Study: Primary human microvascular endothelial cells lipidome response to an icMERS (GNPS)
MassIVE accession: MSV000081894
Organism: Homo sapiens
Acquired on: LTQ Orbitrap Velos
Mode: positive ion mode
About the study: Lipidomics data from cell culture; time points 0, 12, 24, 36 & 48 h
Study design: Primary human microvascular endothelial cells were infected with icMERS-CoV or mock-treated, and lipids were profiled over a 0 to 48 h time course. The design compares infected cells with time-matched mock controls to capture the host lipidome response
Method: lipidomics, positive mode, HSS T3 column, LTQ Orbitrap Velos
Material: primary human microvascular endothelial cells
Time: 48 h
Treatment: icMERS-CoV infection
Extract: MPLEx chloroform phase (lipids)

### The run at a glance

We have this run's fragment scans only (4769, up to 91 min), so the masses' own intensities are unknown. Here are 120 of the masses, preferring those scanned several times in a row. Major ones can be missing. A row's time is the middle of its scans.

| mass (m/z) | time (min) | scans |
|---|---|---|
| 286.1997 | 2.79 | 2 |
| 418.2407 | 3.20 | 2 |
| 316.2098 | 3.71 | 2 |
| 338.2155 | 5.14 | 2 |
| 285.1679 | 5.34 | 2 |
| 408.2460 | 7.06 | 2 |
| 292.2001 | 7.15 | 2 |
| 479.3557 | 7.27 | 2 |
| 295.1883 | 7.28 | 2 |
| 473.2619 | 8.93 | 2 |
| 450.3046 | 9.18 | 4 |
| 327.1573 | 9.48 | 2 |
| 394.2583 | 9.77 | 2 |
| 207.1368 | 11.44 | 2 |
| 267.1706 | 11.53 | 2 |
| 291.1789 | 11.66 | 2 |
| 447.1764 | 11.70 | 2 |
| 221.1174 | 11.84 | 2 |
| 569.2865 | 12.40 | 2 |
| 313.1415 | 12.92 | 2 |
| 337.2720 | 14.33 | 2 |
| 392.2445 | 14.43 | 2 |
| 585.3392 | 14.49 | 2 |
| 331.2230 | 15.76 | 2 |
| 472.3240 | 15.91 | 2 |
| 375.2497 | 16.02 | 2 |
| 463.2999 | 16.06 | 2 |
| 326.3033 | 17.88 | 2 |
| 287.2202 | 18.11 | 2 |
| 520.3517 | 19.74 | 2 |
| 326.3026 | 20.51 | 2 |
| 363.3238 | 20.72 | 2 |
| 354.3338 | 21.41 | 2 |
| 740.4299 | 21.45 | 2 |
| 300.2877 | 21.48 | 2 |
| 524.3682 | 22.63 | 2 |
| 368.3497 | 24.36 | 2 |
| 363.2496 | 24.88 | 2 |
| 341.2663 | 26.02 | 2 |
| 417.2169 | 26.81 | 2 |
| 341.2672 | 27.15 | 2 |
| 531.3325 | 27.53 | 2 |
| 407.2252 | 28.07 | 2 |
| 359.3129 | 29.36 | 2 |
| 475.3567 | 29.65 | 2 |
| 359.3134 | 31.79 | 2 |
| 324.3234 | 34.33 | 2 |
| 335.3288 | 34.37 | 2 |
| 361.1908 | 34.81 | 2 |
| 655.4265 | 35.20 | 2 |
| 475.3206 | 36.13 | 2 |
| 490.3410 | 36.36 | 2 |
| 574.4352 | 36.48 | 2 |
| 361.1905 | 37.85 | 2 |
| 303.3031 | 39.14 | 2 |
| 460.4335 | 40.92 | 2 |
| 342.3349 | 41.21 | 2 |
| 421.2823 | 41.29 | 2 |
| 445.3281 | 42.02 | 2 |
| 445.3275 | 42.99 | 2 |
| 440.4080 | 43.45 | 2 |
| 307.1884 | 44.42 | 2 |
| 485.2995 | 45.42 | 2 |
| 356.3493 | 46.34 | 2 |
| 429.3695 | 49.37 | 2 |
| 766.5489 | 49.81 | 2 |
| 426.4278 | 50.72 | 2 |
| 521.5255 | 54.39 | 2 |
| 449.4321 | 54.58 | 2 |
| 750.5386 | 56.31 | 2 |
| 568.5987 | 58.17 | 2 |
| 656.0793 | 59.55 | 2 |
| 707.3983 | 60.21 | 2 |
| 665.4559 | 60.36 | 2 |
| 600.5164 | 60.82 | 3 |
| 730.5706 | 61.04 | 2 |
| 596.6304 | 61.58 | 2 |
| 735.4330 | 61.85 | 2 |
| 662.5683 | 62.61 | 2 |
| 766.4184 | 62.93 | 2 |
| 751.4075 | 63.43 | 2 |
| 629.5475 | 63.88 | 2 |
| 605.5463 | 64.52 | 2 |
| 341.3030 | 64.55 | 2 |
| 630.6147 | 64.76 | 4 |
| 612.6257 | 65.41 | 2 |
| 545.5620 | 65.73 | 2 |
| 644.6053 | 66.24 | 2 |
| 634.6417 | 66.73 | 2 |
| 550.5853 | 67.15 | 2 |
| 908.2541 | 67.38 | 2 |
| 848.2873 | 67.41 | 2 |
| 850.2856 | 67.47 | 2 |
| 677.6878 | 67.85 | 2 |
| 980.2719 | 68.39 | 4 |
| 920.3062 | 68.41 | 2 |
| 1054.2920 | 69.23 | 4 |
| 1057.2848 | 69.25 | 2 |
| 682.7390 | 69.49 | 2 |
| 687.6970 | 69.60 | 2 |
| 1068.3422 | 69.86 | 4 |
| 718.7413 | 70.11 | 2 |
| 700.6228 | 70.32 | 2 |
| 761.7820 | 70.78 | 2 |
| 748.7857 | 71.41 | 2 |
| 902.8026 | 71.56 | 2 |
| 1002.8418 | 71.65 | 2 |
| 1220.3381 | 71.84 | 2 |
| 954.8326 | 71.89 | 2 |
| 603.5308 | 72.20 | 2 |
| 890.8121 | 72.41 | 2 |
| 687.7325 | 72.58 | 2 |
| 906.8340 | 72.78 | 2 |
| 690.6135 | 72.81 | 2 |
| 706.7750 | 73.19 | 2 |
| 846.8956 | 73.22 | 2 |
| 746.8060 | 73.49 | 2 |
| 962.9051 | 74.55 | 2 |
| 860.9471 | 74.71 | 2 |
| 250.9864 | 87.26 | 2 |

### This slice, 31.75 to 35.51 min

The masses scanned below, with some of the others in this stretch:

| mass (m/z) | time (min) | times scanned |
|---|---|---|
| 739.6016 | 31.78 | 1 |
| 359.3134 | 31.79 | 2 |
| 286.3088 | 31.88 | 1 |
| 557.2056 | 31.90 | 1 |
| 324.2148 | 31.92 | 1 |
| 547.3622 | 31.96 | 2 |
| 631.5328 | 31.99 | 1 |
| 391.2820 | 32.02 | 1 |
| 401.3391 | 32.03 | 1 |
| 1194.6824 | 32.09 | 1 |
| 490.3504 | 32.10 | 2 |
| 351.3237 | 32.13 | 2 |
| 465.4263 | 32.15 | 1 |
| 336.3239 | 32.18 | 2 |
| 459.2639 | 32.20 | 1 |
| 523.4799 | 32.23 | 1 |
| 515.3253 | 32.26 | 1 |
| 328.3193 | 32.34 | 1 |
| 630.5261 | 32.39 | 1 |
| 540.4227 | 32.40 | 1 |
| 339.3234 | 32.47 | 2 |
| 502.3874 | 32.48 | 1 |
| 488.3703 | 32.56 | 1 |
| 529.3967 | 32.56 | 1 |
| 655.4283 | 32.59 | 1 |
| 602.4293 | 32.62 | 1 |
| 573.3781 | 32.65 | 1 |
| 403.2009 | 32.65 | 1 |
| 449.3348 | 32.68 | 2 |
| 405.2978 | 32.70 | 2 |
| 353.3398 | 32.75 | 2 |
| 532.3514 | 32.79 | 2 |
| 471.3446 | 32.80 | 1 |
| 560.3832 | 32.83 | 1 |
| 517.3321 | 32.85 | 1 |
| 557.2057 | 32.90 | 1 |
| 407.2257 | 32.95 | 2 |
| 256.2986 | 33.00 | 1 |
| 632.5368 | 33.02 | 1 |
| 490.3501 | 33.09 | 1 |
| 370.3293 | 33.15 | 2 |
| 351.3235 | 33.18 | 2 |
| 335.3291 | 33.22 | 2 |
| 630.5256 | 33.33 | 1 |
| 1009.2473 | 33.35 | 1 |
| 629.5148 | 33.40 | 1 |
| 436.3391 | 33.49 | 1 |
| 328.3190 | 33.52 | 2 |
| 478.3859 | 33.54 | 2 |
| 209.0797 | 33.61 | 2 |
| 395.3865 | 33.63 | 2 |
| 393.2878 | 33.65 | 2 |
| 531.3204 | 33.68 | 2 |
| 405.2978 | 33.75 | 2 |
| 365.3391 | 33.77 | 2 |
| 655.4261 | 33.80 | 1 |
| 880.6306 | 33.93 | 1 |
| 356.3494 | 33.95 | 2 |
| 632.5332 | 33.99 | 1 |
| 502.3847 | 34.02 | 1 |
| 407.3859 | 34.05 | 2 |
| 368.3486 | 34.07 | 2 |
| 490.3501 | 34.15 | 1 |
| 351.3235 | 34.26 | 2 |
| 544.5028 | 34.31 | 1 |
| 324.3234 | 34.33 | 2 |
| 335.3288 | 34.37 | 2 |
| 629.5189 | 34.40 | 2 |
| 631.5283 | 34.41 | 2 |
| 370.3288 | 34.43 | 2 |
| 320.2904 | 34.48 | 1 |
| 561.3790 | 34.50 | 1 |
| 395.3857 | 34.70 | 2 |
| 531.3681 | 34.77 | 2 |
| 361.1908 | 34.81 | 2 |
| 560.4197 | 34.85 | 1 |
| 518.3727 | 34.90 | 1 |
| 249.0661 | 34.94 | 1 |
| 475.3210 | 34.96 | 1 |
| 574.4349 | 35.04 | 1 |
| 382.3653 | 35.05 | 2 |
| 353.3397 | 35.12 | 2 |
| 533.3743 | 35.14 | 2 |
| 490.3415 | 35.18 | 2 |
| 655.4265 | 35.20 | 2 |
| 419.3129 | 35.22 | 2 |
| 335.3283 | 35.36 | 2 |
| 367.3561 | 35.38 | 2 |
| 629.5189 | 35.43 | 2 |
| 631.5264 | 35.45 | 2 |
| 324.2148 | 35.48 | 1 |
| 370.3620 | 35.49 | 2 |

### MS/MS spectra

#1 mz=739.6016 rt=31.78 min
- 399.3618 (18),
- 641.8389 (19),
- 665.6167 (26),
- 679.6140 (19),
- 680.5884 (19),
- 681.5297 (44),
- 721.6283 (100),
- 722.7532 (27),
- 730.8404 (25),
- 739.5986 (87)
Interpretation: Best ion formula, uncertain: C42H84NaO8+. Another ion of the same compound would help confirm this. Some main peaks are unassigned, so the spectrum may be mixed.

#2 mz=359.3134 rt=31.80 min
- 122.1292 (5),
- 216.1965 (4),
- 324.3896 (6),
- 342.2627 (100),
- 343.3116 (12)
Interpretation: Best ion formula, uncertain: C21H43O4+. A better scan would help confirm this.

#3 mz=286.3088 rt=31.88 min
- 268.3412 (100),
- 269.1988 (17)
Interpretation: Ion formula C18H40NO+; adduct and structure open. A better scan would help confirm this.

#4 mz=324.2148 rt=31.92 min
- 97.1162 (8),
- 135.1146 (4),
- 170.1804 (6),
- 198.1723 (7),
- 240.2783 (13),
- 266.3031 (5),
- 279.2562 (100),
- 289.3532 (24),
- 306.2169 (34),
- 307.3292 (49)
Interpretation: Best ion formula, uncertain: C18H30NO4+. Some main peaks are unassigned, so the spectrum may be mixed.

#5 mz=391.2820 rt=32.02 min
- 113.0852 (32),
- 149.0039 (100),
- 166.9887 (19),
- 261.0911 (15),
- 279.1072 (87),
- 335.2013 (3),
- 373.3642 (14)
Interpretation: Best ion formula, uncertain: C24H39O4+. A better scan would help confirm this. Some main peaks are unassigned, so the spectrum may be mixed.

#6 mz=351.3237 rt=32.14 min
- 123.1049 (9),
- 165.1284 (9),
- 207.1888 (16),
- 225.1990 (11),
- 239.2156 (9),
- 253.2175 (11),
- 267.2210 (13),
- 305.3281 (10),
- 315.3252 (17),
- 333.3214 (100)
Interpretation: Best ion formula, uncertain: C23H43O2+. A better scan would help confirm this. Some main peaks are unassigned, so the spectrum may be mixed.

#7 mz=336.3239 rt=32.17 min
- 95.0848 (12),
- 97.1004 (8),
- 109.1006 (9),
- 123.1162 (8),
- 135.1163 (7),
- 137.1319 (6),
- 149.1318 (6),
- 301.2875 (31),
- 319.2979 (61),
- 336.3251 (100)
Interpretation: Ion formula C22H42NO+; adduct and structure open.
Peak assignments: 95.0848: C7H11+; 97.1004: C7H13+; 109.1006: C8H13+; 123.1162: C9H15+; 135.1163: C10H15+; 137.1319: C10H17+; 149.1318: C11H17+; 301.2875: C22H37+ (H2O + NH3 lost); 319.2979: C22H39O+ (NH3 lost); 336.3251: C22H42NO+ (precursor)

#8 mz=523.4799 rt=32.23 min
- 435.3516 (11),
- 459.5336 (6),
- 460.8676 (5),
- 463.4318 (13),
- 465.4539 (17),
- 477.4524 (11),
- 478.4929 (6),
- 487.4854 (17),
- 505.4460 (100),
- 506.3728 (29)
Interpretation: Formula candidates: C32H63N2O3+ 0.12.

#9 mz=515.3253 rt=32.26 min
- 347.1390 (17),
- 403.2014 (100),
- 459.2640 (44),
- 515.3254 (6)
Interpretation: C31H48O4P+; most likely C31H47O4P as [M+H]+. No structure assigned.
Peak assignments: 347.1390: C19H24O4P+; 403.2014: C23H32O4P+; 459.2640: C27H40O4P+ (C4H8 lost); 515.3254: C31H48O4P+ (precursor)

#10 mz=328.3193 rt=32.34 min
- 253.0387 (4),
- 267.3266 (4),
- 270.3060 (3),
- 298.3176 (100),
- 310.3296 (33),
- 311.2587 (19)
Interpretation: Ion formula C20H42NO2+; adduct and structure open.

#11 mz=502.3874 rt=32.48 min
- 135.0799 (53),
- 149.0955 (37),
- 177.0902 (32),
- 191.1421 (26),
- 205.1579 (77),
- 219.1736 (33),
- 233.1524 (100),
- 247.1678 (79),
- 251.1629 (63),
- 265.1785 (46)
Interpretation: Formula candidates: C31H52NO4+ 0.65. If C31H52NO4+: assigned ions: 265.1785 C16H25O3+, 251.1629 C15H23O3+, 247.1678 C16H23O2+, 233.1524 C15H21O2+, 219.1736 C15H23O+, 205.1579 C14H21O+, 191.1421 C13H19O+, 177.0902 C11H13O2+, 149.0955 C10H13O+, 135.0799 C9H11O+.

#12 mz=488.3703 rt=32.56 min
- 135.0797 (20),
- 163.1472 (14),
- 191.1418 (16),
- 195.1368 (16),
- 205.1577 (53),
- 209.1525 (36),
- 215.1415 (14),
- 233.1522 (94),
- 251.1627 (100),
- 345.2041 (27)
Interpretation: Ion formula C30H50NO4+; adduct and structure open.
Peak assignments: 135.0797: C9H11O+; 163.1472: C12H19+; 191.1418: C13H19O+; 195.1368: C12H19O2+; 205.1577: C14H21O+; 209.1525: C13H21O2+; 215.1415: C15H19O+; 233.1522: C15H21O2+; 251.1627: C15H23O3+; 345.2041: C21H29O4+

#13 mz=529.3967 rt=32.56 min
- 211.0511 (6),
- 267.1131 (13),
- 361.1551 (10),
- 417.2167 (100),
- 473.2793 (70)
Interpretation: Ion formula C32H53N2O4+; adduct and structure open. Another ion of the same compound would help confirm this. Some main peaks are unassigned, so the spectrum may be mixed.

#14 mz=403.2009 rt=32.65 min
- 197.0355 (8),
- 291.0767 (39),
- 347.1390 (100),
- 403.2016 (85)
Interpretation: Best ion formula, uncertain: C23H32O4P+.
Peak assignments: 197.0355: C9H10O3P+; 291.0767: C15H16O4P+; 347.1390: C19H24O4P+ (C4H8 lost); 403.2016: C23H32O4P+ (precursor)
Candidates for C23H31O4P [M+H]+, with the chance of each: Cc1cc2c(c(C(C)(C)C)c1)OP(=O)(O)Oc1c(cc(C)cc1C(C)(C)C)C2: 0.24; not listed: 0.76

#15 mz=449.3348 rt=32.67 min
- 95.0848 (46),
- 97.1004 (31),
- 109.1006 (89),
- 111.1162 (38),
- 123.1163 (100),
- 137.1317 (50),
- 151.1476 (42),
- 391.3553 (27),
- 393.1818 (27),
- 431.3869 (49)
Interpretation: Level 4: C26H44N2O4 | [M+H]+.
Peak assignments: 95.0848: C7H11+; 97.1004: C7H13+; 109.1006: C8H13+; 111.1162: C8H15+; 123.1163: C9H15+; 137.1317: C10H17+; 151.1476: C11H19+

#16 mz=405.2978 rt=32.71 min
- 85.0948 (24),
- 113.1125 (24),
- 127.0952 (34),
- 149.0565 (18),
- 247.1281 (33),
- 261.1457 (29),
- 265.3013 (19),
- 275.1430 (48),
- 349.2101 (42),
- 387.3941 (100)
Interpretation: Ion formula C25H41O4+; adduct and structure open. A better scan would help confirm this. Some main peaks are unassigned, so the spectrum may be mixed.

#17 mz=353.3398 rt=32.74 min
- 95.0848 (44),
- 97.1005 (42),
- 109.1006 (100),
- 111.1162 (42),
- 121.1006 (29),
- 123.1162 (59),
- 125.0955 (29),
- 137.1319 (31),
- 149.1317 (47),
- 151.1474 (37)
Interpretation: C23H45O2+; most likely C23H44O2 as [M+H]+. No structure assigned.
Peak assignments: 95.0848: C7H11+; 97.1005: C7H13+; 109.1006: C8H13+; 111.1162: C8H15+; 121.1006: C9H13+; 123.1162: C9H15+; 125.0955: C8H13O+; 137.1319: C10H17+; 149.1317: C11H17+; 151.1474: C11H19+

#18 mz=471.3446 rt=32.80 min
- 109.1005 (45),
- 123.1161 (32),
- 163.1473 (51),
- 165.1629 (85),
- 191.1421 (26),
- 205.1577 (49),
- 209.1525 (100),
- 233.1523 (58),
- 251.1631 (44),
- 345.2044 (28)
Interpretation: C30H47O4+; most likely C30H46O4 as [M+H]+. No structure assigned.
Peak assignments: 109.1005: C8H13+; 123.1161: C9H15+; 163.1473: C12H19+; 165.1629: C12H21+; 191.1421: C13H19O+; 205.1577: C14H21O+; 209.1525: C13H21O2+; 233.1523: C15H21O2+; 251.1631: C15H23O3+; 345.2044: C21H29O4+

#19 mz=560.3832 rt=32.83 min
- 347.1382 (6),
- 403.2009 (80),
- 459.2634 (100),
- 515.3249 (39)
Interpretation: Level 4: C33H54NO4P | [M+H]+.
Peak assignments: 347.1382: C19H24O4P+; 403.2009: C23H32O4P+; 459.2634: C27H40O4P+; 515.3249: C31H48O4P+ (C2H7N lost)

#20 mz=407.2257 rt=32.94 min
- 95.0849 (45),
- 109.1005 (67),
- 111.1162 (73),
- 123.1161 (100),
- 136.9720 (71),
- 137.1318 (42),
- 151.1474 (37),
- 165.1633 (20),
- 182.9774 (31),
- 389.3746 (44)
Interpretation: C20H39O4S2+; most likely C20H38O4S2 as [M+H]+. No structure assigned.
Peak assignments: 95.0849: C7H11+; 109.1005: C8H13+; 111.1162: C8H15+; 123.1161: C9H15+; 136.9720: C3H5O2S2+; 137.1318: C10H17+; 151.1474: C11H19+; 165.1633: C12H21+; 182.9774: C4H7O4S2+

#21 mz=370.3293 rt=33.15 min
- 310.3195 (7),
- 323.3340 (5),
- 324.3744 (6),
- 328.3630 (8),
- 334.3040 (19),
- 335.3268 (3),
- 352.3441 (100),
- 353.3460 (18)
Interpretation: Best ion formula, uncertain: C22H44NO3+. A better scan would help confirm this. Some main peaks are unassigned, so the spectrum may be mixed.

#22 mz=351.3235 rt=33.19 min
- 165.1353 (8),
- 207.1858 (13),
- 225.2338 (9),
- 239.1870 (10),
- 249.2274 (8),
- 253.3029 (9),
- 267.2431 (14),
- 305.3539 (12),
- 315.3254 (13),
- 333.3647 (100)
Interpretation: Ion formula C23H43O2+; adduct and structure open. A better scan would help confirm this. Some main peaks are unassigned, so the spectrum may be mixed.

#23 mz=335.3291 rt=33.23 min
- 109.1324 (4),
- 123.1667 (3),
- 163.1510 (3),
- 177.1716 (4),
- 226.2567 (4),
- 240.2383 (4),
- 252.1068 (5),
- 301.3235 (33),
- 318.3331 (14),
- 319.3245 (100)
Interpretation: Ion formula C23H43O+; adduct and structure open. A better scan would help confirm this. Some main peaks are unassigned, so the spectrum may be mixed.

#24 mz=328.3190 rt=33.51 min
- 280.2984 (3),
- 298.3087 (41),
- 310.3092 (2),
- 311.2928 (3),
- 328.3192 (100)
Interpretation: C20H42NO2+; most likely C20H41NO2 as [M+H]+. No structure assigned.
Peak assignments: 280.2984: C19H38N+ (CH4O2 lost); 298.3087: C19H40NO+ (CH2O lost); 310.3092: C20H40NO+ (H2O lost); 311.2928: C20H39O2+ (NH3 lost); 328.3192: C20H42NO2+ (precursor)
Candidates for C20H41NO2 [M+H]+, with the chance of each: NAE 18:0, CCCCCCCCCCCCCCCCCC(=O)NCCO: 0.42; N,N-Dimethylsphingosine, CCCCCCCCCCCCCC=CC(O)C(CO)N(C)C: 0.03; not listed: 0.55

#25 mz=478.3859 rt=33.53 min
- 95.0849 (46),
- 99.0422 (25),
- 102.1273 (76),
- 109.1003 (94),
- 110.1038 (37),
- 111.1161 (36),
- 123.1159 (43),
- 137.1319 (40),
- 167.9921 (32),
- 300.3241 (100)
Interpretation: Best ion formula, uncertain: C29H52NO4+. A better scan would help confirm this.
Peak assignments: 95.0849: C7H11+; 102.1273: C6H16N+; 109.1003: C8H13+; 111.1161: C8H15+; 123.1159: C9H15+; 137.1319: C10H17+; 300.3241: C19H42NO+

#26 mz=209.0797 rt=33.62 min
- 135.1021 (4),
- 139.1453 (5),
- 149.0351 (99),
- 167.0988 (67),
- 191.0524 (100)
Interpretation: Best ion formula, uncertain: C11H13O4+. A better scan would help confirm this. Some main peaks are unassigned, so the spectrum may be mixed.

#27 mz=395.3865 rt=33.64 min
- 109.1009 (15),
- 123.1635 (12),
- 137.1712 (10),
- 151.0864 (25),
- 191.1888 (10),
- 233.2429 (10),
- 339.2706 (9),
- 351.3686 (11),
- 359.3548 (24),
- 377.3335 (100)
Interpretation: Ion formula C26H51O2+; adduct and structure open. A better scan would help confirm this. Some main peaks are unassigned, so the spectrum may be mixed.

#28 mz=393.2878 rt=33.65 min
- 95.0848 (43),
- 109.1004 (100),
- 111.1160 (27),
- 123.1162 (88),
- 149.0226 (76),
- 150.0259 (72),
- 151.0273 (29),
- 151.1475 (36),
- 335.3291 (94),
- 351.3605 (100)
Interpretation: By mass alone: 151.1475 C11H19+, 123.1162 C9H15+, 111.1160 C8H15+, 109.1004 C8H13+, 95.0848 C7H11+.

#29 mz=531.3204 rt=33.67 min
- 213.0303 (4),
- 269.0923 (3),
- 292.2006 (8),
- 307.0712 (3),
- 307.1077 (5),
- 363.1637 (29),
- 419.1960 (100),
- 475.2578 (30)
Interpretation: Best ion formula, uncertain: C31H48O5P+.
Peak assignments: 307.1077: C16H20O4P+; 419.1960: C23H32O5P+; 475.2578: C27H40O5P+ (C4H8 lost)

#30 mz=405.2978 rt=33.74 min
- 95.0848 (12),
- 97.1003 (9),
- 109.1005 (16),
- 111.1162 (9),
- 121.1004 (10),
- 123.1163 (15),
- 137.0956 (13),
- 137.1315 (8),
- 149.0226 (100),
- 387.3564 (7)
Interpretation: C25H41O4+; most likely C25H40O4 as [M+H]+. No structure assigned.
Peak assignments: 95.0848: C7H11+; 97.1003: C7H13+; 109.1005: C8H13+; 111.1162: C8H15+; 121.1004: C9H13+; 123.1163: C9H15+; 137.0956: C9H13O+; 137.1315: C10H17+; 149.0226: C8H5O3+

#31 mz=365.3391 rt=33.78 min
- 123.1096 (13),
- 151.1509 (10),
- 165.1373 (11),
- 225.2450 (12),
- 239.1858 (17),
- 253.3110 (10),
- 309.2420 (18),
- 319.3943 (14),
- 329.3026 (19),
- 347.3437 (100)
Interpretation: Ion formula C24H45O2+; adduct and structure open. A better scan would help confirm this. Some main peaks are unassigned, so the spectrum may be mixed.

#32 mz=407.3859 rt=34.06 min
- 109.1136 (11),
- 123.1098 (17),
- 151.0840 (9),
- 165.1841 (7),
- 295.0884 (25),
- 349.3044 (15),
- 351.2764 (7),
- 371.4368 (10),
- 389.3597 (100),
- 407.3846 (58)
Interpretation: Ion formula C27H51O2+; adduct and structure open. A better scan would help confirm this. Some main peaks are unassigned, so the spectrum may be mixed.

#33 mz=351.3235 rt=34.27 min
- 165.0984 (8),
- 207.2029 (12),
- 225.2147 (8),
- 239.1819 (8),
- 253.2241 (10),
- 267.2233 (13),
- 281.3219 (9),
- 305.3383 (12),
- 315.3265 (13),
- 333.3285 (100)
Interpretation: Ion formula C23H43O2+; adduct and structure open. A better scan would help confirm this. Some main peaks are unassigned, so the spectrum may be mixed.

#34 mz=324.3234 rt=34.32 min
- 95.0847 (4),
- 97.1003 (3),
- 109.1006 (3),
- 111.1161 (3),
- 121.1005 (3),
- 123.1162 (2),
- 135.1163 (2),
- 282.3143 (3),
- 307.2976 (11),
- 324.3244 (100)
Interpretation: A weak lead: FA 21:1 amide, C21H41NO, [M+H]+.
Peak assignments: 95.0847: C7H11+; 97.1003: C7H13+; 109.1006: C8H13+; 111.1161: C8H15+; 121.1005: C9H13+; 123.1162: C9H15+; 135.1163: C10H15+; 282.3143: C19H40N+ (C2H2O lost); 307.2976: C21H39O+ (NH3 lost); 324.3244: C21H42NO+ (precursor)

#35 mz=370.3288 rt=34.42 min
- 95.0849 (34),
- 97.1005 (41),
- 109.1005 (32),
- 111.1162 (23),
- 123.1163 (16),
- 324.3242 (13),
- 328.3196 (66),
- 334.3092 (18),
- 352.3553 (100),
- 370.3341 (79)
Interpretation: Losses from the precursor: 2 H2O to 334.3092, C2H2O to 328.3196, CH2O2 to 324.3242. By mass alone: 123.1163 C9H15+, 111.1162 C8H15+, 109.1005 C8H13+, 97.1005 C7H13+, 95.0849 C7H11+.

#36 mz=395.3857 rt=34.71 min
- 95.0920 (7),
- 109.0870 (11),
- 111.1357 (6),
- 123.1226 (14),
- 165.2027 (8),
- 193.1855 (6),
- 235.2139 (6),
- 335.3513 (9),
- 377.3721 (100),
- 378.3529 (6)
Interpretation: Best ion formula, uncertain: C26H51O2+.

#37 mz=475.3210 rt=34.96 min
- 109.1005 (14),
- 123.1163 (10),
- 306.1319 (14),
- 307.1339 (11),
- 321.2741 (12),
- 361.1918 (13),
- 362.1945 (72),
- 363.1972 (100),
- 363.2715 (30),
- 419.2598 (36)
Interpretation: Losses from the precursor: C4H8 to 419.2598. By mass alone: 123.1163 C9H15+, 109.1005 C8H13+.

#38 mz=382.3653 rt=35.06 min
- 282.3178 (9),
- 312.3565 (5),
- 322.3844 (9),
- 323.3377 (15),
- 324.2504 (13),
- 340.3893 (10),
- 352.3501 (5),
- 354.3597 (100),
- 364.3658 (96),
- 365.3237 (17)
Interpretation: Ion formula C24H48NO2+; adduct and structure open. A better scan would help confirm this. Some main peaks are unassigned, so the spectrum may be mixed.

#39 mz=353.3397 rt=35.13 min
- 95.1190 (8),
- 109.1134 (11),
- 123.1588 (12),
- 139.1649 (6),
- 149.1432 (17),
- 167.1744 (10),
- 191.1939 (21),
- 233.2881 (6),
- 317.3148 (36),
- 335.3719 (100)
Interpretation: Ion formula C23H45O2+; adduct and structure open. A better scan would help confirm this. Some main peaks are unassigned, so the spectrum may be mixed.

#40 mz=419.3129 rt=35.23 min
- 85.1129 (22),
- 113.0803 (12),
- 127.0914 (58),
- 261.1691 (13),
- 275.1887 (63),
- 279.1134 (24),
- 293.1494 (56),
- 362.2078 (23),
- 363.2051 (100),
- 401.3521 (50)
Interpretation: Best ion formula, uncertain: C26H43O4+. A better scan would help confirm this. Some main peaks are unassigned, so the spectrum may be mixed.

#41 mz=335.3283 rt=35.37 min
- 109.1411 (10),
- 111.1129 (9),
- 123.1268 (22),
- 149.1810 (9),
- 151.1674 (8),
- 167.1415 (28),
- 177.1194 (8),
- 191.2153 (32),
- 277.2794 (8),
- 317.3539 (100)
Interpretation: Ion formula C23H43O+; adduct and structure open. A better scan would help confirm this. Some main peaks are unassigned, so the spectrum may be mixed.

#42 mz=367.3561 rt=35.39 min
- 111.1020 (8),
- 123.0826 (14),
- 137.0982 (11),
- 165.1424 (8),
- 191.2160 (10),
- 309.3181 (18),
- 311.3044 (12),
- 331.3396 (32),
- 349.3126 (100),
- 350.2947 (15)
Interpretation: Best ion formula, uncertain: C24H47O2+. A better scan would help confirm this. Some main peaks are unassigned, so the spectrum may be mixed.

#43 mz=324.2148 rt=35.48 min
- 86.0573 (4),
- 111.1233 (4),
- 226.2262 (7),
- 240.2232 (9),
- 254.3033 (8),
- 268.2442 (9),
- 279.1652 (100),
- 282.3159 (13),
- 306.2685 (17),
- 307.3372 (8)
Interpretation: Best ion formula, uncertain: C18H30NO4+.

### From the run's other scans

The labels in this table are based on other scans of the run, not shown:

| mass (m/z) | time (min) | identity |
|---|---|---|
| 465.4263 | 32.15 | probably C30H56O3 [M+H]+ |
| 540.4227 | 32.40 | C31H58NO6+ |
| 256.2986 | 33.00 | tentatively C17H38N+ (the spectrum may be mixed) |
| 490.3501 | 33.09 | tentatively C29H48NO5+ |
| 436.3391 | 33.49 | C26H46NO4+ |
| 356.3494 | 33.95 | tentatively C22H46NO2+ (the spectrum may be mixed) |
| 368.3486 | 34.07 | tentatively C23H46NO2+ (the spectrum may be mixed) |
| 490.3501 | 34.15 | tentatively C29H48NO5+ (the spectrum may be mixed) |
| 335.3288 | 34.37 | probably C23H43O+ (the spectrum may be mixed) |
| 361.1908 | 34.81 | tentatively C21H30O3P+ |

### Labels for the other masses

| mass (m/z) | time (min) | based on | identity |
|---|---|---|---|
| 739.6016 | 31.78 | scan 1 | tentatively C42H84NaO8+ (the spectrum may be mixed) |
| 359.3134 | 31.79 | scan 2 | tentatively C21H43O4+ |
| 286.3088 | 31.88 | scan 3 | probably C18H40NO+ |
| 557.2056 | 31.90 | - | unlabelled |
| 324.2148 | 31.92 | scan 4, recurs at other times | tentatively C18H30NO4+ (the spectrum may be mixed) (perhaps background, or a peak's tail) |
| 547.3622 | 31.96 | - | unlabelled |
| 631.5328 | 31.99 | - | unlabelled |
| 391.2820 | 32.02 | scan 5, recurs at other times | tentatively C24H39O4+ (the spectrum may be mixed) (perhaps background, or a peak's tail) |
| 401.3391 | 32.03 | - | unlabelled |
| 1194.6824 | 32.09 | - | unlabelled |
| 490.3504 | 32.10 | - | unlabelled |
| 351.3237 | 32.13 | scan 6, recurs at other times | tentatively C23H43O2+ (the spectrum may be mixed) (perhaps background, or a peak's tail) |
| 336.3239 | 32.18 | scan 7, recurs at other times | C22H42NO+ (perhaps background, or a peak's tail) |
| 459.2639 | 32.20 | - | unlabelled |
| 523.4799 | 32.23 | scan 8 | unlabelled |
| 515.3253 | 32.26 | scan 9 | probably C31H47O4P [M+H]+ |
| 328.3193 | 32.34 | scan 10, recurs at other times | probably C20H42NO2+ (perhaps background, or a peak's tail) |
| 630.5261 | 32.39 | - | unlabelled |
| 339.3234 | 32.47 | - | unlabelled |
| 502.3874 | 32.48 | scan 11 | unlabelled |
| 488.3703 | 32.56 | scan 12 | C30H50NO4+ |
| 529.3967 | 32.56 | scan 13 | probably C32H53N2O4+ (the spectrum may be mixed) |
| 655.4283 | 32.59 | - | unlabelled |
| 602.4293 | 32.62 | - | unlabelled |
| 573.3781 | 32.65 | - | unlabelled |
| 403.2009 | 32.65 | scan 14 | tentatively C23H32O4P+ |
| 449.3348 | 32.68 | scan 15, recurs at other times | probably C26H44N2O4 [M+H]+ (perhaps background, or a peak's tail) |
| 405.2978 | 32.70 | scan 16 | probably C25H41O4+ (the spectrum may be mixed) |
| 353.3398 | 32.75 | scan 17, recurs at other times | probably C23H44O2 [M+H]+ (perhaps background, or a peak's tail) |
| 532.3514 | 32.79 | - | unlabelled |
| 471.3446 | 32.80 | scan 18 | probably C30H46O4 [M+H]+ |
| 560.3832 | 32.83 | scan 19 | probably C33H54NO4P [M+H]+ |
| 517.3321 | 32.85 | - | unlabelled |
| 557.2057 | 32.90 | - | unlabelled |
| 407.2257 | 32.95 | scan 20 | probably C20H38O4S2 [M+H]+ |
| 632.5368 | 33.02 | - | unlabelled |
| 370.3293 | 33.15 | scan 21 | tentatively C22H44NO3+ (the spectrum may be mixed) |
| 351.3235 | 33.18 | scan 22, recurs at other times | probably C23H43O2+ (the spectrum may be mixed) (perhaps background, or a peak's tail) |
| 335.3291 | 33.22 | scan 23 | probably C23H43O+ (the spectrum may be mixed) |
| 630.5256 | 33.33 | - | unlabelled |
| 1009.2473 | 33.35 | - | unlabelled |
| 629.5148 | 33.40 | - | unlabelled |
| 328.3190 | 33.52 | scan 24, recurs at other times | probably C20H41NO2 [M+H]+ (perhaps background, or a peak's tail) |
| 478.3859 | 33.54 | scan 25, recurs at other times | tentatively C29H52NO4+ (perhaps background, or a peak's tail) |
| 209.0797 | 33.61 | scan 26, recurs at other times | tentatively C11H13O4+ (the spectrum may be mixed) (perhaps background, or a peak's tail) |
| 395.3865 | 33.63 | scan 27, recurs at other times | probably C26H51O2+ (the spectrum may be mixed) (perhaps background, or a peak's tail) |
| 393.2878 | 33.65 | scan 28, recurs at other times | unlabelled (perhaps background, or a peak's tail) |
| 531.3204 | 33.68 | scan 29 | tentatively C31H48O5P+ |
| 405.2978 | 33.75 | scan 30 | probably C25H40O4 [M+H]+ |
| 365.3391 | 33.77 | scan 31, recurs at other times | probably C24H45O2+ (the spectrum may be mixed) (perhaps background, or a peak's tail) |
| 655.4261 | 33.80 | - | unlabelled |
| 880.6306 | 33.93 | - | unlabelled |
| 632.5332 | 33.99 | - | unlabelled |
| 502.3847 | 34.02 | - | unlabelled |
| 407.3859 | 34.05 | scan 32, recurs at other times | probably C27H51O2+ (the spectrum may be mixed) (perhaps background, or a peak's tail) |
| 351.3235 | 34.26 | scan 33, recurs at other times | probably C23H43O2+ (the spectrum may be mixed) (perhaps background, or a peak's tail) |
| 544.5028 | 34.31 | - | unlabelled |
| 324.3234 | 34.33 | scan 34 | tentatively FA 21:1 amide, C21H41NO [M+H]+, usually a lab contaminant |
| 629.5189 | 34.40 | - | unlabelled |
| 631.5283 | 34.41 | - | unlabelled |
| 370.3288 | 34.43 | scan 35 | unlabelled |
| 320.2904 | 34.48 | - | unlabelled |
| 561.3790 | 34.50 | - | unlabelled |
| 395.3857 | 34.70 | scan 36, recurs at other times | tentatively C26H51O2+ (perhaps background, or a peak's tail) |
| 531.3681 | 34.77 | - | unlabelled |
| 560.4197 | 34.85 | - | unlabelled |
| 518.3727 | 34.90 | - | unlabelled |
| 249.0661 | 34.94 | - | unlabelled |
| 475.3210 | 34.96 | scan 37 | unlabelled |
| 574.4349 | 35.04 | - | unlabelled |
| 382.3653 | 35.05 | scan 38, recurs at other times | probably C24H48NO2+ (the spectrum may be mixed) (perhaps background, or a peak's tail) |
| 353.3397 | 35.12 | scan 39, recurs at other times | probably C23H45O2+ (the spectrum may be mixed) (perhaps background, or a peak's tail) |
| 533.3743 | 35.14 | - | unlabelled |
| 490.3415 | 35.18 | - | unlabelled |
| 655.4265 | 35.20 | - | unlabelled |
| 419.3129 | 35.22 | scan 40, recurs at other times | tentatively C26H43O4+ (the spectrum may be mixed) (perhaps background, or a peak's tail) |
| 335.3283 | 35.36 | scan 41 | probably C23H43O+ (the spectrum may be mixed) |
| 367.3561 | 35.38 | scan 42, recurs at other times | tentatively C24H47O2+ (the spectrum may be mixed) (perhaps background, or a peak's tail) |
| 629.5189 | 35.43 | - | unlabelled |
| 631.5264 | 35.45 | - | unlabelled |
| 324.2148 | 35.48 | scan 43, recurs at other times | tentatively C18H30NO4+ (perhaps background, or a peak's tail) |
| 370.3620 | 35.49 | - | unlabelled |